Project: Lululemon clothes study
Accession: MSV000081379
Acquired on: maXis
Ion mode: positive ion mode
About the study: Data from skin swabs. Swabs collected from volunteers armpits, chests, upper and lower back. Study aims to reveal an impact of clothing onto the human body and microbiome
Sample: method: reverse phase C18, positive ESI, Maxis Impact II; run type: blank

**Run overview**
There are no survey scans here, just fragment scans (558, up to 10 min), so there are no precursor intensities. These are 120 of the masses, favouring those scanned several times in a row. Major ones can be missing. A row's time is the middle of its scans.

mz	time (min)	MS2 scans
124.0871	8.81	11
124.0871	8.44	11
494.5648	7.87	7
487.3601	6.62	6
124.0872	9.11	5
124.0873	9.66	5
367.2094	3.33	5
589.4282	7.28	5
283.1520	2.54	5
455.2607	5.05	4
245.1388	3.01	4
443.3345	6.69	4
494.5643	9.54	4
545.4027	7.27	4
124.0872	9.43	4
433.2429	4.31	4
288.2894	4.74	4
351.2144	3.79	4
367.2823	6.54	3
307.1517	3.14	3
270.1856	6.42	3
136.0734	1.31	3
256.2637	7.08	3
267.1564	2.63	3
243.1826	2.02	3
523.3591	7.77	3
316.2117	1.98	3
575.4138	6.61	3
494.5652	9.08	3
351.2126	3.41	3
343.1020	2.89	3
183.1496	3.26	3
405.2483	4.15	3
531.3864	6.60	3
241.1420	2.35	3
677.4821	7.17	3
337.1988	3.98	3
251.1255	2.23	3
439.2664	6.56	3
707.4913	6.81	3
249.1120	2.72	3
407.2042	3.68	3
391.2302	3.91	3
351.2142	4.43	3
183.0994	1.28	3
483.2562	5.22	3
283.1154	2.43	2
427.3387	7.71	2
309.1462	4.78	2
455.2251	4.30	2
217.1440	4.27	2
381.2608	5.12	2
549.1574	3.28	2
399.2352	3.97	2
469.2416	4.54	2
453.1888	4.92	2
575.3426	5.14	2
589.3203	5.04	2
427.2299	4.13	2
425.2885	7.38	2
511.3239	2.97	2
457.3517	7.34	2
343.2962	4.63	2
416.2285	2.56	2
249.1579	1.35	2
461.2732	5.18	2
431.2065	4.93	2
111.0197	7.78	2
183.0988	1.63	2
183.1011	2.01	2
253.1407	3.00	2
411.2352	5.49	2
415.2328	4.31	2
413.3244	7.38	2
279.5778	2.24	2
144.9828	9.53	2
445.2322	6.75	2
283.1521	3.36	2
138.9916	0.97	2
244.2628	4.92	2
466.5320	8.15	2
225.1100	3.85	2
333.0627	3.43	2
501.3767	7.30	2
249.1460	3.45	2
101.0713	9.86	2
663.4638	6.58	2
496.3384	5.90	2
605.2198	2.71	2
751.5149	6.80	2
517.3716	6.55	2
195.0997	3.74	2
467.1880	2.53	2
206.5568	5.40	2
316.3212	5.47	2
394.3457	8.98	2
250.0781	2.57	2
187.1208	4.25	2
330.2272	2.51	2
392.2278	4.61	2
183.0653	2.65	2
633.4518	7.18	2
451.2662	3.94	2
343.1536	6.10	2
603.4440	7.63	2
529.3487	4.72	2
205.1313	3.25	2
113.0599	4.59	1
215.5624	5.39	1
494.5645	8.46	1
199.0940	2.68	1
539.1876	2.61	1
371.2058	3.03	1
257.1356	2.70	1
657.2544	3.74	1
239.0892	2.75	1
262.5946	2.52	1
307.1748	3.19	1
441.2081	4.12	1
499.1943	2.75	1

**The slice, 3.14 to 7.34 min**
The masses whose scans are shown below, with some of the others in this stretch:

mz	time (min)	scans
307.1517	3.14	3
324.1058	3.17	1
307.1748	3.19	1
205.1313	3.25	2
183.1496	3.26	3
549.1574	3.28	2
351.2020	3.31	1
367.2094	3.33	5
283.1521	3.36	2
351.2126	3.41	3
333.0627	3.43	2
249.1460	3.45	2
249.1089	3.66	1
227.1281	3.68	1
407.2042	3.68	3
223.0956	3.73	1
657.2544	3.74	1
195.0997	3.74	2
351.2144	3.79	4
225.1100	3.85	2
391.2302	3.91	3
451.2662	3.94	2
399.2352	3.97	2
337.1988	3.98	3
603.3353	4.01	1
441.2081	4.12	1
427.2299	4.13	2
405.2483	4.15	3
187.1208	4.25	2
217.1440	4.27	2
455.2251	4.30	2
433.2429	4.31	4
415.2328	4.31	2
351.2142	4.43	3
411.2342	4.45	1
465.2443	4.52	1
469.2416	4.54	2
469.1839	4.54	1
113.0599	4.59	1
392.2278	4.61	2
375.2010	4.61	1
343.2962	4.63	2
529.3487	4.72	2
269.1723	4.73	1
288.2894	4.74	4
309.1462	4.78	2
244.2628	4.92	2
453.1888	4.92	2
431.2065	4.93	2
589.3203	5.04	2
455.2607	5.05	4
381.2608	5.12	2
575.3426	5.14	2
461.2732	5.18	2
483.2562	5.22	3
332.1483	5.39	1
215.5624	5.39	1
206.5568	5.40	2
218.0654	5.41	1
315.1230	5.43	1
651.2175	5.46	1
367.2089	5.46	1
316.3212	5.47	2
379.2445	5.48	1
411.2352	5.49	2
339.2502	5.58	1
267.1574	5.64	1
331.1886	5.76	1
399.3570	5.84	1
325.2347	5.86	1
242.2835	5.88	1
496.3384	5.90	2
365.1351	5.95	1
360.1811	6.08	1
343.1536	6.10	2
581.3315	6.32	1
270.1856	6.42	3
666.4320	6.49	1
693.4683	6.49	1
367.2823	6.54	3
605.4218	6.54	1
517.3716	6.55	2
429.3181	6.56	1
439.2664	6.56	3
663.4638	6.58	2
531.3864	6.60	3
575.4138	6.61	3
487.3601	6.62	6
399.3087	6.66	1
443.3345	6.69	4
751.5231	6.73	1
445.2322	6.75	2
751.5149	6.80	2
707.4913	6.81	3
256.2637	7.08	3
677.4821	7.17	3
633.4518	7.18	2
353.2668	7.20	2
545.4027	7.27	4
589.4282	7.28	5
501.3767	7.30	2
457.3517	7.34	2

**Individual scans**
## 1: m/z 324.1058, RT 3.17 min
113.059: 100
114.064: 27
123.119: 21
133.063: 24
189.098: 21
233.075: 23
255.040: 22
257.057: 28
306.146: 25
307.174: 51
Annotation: By mass alone: 123.119 C9H15+. No formula scored well. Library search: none.

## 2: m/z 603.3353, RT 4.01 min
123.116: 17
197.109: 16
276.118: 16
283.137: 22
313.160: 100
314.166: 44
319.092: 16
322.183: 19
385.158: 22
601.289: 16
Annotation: Tentative composition C28H52NaO12+. This ion alone may not settle the call.

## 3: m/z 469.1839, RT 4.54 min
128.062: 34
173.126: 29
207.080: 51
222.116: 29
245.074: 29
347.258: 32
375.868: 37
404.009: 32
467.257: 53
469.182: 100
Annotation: Tentative composition C24H30NaO8+. This ion alone may not settle the call. Some main peaks are unassigned, so the spectrum may be mixed.

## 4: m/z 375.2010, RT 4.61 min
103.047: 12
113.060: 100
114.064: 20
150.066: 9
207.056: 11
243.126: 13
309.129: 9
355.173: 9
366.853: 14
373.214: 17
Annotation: Tentative composition C18H31O8+.

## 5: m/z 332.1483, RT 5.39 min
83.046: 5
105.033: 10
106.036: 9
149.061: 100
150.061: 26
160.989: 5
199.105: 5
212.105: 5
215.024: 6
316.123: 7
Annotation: Likely formula C18H18O5 ([M+NH4]+, ion C18H22NO5+). This scan alone may not settle the call.
Possible structures for C18H18O5 [M+NH4]+ (probability): Diethylene glycol dibenzoate, O=C(OCCOCCOC(=O)c1ccccc1)c1ccccc1 0.32; something else 0.68

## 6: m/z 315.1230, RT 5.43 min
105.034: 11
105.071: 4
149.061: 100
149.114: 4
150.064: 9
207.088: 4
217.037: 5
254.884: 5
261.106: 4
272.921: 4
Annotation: Comes out with scan 5, and the two masses fit one molecule, C18H18O5, as [M+NH4]+ there and [M+H]+ here. Likely Diethylene glycol dibenzoate, O=C(OCCOCCOC(=O)c1ccccc1)c1ccccc1 (C18H18O5, [M+H]+). This scan alone may not settle the call.
Possible structures for C18H18O5 [M+H]+ (probability): Diethylene glycol dibenzoate, O=C(OCCOCCOC(=O)c1ccccc1)c1ccccc1 0.83; something else 0.17

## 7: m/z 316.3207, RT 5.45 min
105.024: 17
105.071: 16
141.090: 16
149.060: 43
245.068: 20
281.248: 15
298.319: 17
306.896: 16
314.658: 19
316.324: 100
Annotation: Tentative composition C19H42NO2+. This scan alone may not settle the call. Some main peaks are unassigned, so the spectrum may be mixed.

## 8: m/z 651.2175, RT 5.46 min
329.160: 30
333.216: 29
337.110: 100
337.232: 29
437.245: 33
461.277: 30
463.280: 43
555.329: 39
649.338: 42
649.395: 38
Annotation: Elutes with scan 6, and together they fit one molecule, C18H18O5, as [M+H]+ there and [2M+Na]+ here. The ion is then C36H36NaO10+.

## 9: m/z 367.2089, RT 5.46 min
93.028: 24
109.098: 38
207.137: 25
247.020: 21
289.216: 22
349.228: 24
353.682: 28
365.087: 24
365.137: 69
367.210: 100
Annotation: Tentative composition C18H32NaO6+.

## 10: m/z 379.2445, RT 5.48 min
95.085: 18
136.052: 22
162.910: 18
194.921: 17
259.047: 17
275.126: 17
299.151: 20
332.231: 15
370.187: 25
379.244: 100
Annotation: Tentative composition C20H36NaO5+. This ion alone may not settle the call. Some main peaks are unassigned, so the spectrum may be mixed.

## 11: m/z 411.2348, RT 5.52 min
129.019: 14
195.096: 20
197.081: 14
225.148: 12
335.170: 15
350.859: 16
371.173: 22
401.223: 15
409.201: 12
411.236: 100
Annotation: Ion formula C20H36NaO7+; adduct and structure open. This ion alone may not settle the call.

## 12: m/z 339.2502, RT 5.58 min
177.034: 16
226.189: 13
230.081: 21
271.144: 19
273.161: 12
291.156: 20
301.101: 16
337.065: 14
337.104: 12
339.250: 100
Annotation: Tentative composition C18H36NaO4+. This ion alone may not settle the call.

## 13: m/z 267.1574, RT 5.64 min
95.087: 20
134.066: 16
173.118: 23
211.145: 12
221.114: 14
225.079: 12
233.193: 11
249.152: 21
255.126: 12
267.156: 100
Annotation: Tentative composition C13H24NaO4+. This ion alone may not settle the call.

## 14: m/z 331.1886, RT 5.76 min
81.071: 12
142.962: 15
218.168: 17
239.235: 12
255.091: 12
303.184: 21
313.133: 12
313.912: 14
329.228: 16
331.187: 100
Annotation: Tentative composition C20H27O4+. This scan alone may not settle the call.

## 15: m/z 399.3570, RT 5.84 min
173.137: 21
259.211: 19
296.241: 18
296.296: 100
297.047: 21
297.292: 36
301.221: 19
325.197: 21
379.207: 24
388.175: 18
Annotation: Assigned ions: 297.292 C18H37N2O+, 296.296 C19H38NO+. Tentative composition C23H47N2O3+. Some main peaks are unassigned, so the spectrum may be mixed.

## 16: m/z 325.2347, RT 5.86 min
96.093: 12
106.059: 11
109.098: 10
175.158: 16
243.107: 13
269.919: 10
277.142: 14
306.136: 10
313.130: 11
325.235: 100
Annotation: Tentative composition C17H34NaO4+. This ion alone may not settle the call.

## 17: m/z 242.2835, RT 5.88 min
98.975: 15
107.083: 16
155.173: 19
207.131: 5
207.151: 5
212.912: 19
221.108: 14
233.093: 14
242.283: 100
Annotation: Tentative composition C16H36N+.

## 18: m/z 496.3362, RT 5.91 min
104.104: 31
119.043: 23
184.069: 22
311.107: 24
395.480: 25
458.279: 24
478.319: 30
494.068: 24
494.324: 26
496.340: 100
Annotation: Tentative composition C24H51NO7P+. This scan alone may not settle the call.

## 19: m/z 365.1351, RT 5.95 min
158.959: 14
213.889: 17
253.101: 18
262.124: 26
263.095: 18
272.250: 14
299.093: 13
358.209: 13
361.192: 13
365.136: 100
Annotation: Ion formula C20H22NaO5+; adduct and structure open. This ion alone may not settle the call.

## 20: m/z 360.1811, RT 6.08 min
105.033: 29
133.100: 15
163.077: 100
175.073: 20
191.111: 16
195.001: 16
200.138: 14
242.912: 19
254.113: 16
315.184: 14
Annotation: Assigned ions: 175.073 C11H11O2+, 163.077 C10H11O2+, 133.100 C10H13+, 105.033 C7H5O+. Tentative composition C20H26NO5+.
Possible structures for C20H22O5 [M+NH4]+ (probability): Di(propylene glycol) dibenzoate, CC(COCC(C)OC(=O)c1ccccc1)OC(=O)c1ccccc1 0.21; 2-(2-benzoyloxypropoxy)propyl benzoate, CC(COC(=O)c1ccccc1)OCC(C)OC(=O)c1ccccc1 0.03; something else 0.76

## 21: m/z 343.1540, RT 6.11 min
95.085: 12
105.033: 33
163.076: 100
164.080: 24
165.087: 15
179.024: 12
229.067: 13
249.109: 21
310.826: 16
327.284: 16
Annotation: [M+H]+ of C20H22O5; probably Di(propylene glycol) dibenzoate, CC(COCC(C)OC(=O)c1ccccc1)OC(=O)c1ccccc1 or a near isomer.
Possible structures for C20H22O5 [M+H]+ (probability): Di(propylene glycol) dibenzoate, CC(COCC(C)OC(=O)c1ccccc1)OC(=O)c1ccccc1 0.43; 2-(2-benzoyloxypropoxy)propyl benzoate, CC(COC(=O)c1ccccc1)OCC(C)OC(=O)c1ccccc1 0.06; 3-(3-benzoyloxypropoxy)propyl benzoate, O=C(OCCCOCCCOC(=O)c1ccccc1)c1ccccc1 0.05; something else 0.46

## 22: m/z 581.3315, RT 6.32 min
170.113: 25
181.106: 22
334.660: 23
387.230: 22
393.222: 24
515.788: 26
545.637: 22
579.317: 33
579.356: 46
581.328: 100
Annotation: Tentative composition C29H50NaO10+. This ion alone may not settle the call.

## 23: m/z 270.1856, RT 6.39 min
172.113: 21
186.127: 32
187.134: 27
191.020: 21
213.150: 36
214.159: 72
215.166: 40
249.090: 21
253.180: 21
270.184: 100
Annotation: Assigned product ions: 214.159 C15H20N+, 186.127 C13H16N+, 172.113 C12H14N+. Tentative composition C18H24NO+.
Possible structures for C18H25NO2 [M+H-H2O]+ (probability): Allylprodine, C=CCC1CN(C)CCC1(OC(=O)CC)c1ccccc1 0.23; something else 0.77

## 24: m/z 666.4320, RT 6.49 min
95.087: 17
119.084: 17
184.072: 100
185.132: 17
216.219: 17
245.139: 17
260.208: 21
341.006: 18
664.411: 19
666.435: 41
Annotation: Probably PC 25:1;O2, C33H64NO10P, as [M+H]+. This scan alone may not settle the call.

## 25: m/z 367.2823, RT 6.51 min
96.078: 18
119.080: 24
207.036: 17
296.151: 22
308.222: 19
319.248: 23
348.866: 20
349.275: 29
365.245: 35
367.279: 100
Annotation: Precursor loses H2O to 349.275. By mass alone: 119.080 C4H11N2O2+. No formula scored well. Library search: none.

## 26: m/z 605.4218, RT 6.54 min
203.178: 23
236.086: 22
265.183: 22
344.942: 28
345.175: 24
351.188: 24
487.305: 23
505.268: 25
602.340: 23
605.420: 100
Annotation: Ion formula C30H62NaO10+; adduct and structure open. This ion alone may not settle the call. Some main peaks are unassigned, so the spectrum may be mixed.

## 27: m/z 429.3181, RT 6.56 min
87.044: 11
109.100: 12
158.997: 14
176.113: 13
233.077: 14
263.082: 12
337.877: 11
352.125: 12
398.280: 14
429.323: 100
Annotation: Tentative composition C22H46NaO6+. This ion alone may not settle the call.

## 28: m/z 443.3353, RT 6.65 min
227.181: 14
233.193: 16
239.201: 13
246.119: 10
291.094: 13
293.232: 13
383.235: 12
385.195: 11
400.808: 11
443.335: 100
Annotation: Tentative composition C23H48NaO6+. This ion alone may not settle the call.

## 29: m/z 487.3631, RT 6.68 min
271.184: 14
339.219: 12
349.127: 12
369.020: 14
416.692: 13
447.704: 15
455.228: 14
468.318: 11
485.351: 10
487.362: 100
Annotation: Tentative composition C25H52NaO7+. This ion alone may not settle the call.

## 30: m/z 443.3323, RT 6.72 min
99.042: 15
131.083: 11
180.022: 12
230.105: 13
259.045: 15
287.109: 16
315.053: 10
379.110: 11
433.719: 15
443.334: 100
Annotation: Tentative composition C23H48NaO6+. This ion alone may not settle the call.

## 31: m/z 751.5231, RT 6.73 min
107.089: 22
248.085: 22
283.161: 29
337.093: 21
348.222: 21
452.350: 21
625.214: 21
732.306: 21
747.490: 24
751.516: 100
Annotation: Tentative composition C37H76NaO13+. This ion alone may not settle the call. Some main peaks are unassigned, so the spectrum may be mixed.

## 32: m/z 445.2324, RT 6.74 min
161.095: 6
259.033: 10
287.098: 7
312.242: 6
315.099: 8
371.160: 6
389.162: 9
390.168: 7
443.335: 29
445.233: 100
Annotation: Tentative composition C20H39NaO7P+. This scan alone may not settle the call.

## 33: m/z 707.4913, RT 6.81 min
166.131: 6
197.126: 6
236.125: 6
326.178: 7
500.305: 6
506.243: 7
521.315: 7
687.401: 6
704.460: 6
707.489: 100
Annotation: Tentative composition C35H72NaO12+. This ion alone may not settle the call.

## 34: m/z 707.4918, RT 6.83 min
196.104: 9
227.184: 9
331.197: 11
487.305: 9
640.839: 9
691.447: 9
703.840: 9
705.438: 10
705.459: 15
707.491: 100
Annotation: Tentative composition C35H72NaO12+. This ion alone may not settle the call.

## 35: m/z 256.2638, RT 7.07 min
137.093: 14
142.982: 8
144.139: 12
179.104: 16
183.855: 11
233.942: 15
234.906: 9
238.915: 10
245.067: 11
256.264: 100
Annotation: Tentative composition C16H34NO+. This scan alone may not settle the call.

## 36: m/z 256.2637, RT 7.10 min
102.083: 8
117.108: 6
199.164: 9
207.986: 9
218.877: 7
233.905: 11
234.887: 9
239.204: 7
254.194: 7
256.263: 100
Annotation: Tentative composition C16H34NO+. This scan alone may not settle the call.

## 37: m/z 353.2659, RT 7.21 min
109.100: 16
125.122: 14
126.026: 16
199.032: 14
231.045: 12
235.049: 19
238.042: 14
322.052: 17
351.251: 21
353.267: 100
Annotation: Tentative composition C19H38NaO4+. This ion alone may not settle the call.

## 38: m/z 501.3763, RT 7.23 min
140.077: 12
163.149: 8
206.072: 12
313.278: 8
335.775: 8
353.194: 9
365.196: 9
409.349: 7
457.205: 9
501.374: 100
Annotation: Tentative composition C26H54NaO7+. This ion alone may not settle the call.

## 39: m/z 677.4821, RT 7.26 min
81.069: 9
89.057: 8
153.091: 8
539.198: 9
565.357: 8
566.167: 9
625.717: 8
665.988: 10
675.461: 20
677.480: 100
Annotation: Ion formula C34H70NaO11+; adduct and structure open. This ion alone may not settle the call.

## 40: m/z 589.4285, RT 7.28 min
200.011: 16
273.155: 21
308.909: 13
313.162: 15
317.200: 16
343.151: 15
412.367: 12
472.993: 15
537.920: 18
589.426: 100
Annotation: Tentative composition C30H62NaO9+. This ion alone may not settle the call.

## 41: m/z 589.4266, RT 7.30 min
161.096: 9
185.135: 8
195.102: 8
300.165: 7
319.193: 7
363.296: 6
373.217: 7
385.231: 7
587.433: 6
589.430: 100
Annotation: Ion formula C30H62NaO9+; adduct and structure open. This ion alone may not settle the call.

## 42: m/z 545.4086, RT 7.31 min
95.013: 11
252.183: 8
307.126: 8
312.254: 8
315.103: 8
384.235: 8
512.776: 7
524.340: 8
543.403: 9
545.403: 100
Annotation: Tentative composition C28H58NaO8+. This ion alone may not settle the call.

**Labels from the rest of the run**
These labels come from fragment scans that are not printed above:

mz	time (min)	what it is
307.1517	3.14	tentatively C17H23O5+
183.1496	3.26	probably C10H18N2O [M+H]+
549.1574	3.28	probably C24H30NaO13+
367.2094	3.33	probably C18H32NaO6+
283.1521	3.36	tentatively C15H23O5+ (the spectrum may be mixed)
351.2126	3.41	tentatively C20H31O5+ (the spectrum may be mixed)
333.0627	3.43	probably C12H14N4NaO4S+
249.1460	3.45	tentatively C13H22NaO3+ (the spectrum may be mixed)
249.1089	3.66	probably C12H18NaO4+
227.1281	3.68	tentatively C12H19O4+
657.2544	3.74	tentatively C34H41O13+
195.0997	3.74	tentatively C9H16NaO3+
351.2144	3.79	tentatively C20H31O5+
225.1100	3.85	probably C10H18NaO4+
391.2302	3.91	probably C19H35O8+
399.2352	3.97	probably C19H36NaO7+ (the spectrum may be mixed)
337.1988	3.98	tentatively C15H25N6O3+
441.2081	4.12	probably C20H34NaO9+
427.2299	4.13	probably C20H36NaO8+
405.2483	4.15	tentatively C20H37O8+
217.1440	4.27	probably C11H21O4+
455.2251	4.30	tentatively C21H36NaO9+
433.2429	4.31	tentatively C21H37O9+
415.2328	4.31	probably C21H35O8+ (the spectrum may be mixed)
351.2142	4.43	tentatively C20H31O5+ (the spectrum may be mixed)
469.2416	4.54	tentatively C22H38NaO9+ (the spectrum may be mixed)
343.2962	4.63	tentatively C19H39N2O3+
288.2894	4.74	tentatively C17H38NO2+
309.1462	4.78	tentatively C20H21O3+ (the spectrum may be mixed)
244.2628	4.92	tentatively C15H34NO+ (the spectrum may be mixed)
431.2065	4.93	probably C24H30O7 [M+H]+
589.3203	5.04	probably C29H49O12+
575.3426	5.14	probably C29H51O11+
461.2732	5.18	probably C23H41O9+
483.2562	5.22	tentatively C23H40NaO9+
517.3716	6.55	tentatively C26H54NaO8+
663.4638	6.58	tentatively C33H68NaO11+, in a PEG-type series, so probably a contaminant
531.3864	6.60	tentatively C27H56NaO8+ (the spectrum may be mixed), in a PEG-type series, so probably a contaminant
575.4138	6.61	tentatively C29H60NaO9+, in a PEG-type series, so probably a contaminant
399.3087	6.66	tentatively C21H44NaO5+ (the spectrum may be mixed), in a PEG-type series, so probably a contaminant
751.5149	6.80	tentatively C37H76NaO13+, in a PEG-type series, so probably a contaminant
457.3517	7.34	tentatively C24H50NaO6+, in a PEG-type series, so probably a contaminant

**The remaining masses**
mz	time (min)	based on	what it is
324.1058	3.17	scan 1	no label
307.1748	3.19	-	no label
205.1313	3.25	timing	probably [M+Na]+ of the molecule that gives 183.1496 (C10H18N2O)
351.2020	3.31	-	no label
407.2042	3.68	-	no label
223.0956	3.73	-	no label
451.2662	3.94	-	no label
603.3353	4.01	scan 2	tentatively C28H52NaO12+
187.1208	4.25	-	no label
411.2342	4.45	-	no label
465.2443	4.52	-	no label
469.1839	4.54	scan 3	tentatively C24H30NaO8+ (the spectrum may be mixed)
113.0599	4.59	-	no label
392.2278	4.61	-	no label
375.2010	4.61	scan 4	tentatively C18H31O8+
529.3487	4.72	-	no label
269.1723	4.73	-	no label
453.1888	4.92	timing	probably [M+Na]+ of the molecule that gives 431.2065 (C24H30O7)
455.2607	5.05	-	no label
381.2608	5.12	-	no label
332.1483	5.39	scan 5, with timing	probably [M+NH4]+ of the molecule that gives 315.1230 (likely Diethylene glycol dibenzoate), usually a lab contaminant
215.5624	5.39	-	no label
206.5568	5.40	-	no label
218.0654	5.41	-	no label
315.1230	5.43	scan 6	likely Diethylene glycol dibenzoate, C18H18O5 [M+H]+, usually a lab contaminant
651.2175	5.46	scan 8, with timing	probably [2M+Na]+ of the molecule that gives 315.1230 (likely Diethylene glycol dibenzoate), usually a lab contaminant
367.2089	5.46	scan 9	tentatively C18H32NaO6+
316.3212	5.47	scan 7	tentatively C19H42NO2+ (the spectrum may be mixed)
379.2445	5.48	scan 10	tentatively C20H36NaO5+ (the spectrum may be mixed)
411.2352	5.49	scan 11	probably C20H36NaO7+
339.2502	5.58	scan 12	tentatively C18H36NaO4+
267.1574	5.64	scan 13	tentatively C13H24NaO4+
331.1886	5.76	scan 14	tentatively C20H27O4+
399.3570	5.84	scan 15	tentatively C23H47N2O3+ (the spectrum may be mixed)
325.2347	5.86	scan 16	tentatively C17H34NaO4+
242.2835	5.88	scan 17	tentatively C16H36N+
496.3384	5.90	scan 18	tentatively C24H51NO7P+
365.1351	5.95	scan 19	probably C20H22NaO5+
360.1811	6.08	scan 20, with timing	probably [M+NH4]+ of the molecule that gives 343.1536 (likely Di(propylene glycol) dibenzoate or an isomer), usually a lab contaminant
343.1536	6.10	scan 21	likely Di(propylene glycol) dibenzoate or an isomer, C20H22O5 [M+H]+, usually a lab contaminant
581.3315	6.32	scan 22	tentatively C29H50NaO10+
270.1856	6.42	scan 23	tentatively C18H24NO+
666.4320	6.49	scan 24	likely PC 25:1;O2, C33H64NO10P [M+H]+
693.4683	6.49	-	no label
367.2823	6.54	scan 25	no label
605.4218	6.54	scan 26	probably C30H62NaO10+ (the spectrum may be mixed)
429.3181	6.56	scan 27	tentatively C22H46NaO6+
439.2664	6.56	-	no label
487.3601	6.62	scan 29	tentatively C25H52NaO7+, in a PEG-type series, so probably a contaminant
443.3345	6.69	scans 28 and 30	tentatively C23H48NaO6+, in a PEG-type series, so probably a contaminant
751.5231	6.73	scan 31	tentatively C37H76NaO13+ (the spectrum may be mixed)
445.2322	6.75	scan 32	tentatively C20H39NaO7P+
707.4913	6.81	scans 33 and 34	tentatively C35H72NaO12+, in a PEG-type series, so probably a contaminant
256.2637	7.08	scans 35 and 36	tentatively C16H34NO+
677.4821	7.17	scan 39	probably C34H70NaO11+, in a PEG-type series, so probably a contaminant
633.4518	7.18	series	likely a PEG-type polymer or detergent, in a series with steps of C2H4O
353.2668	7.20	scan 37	tentatively C19H38NaO4+
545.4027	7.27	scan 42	tentatively C28H58NaO8+, in a PEG-type series, so probably a contaminant
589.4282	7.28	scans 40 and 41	tentatively C30H62NaO9+, in a PEG-type series, so probably a contaminant
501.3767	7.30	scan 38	tentatively C26H54NaO7+, in a PEG-type series, so probably a contaminant

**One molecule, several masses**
- At 3.26 min, 2 masses probably come from one molecule, C10H18N2O: 183.1496 [M+H]+ and 205.1313 [M+Na]+.
- At 4.93 min, 2 masses probably come from one molecule, C24H30O7: 431.2065 [M+H]+ and 453.1888 [M+Na]+.
- At 5.43 min, 3 masses probably come from one molecule, likely Diethylene glycol dibenzoate (C18H18O5), usually a lab contaminant: 315.1230 [M+H]+, 332.1483 [M+NH4]+ and 651.2175 [2M+Na]+.
- At 6.10 min, 2 masses probably come from one molecule, likely Di(propylene glycol) dibenzoate or an isomer (C20H22O5), usually a lab contaminant: 343.1536 [M+H]+ and 360.1811 [M+NH4]+.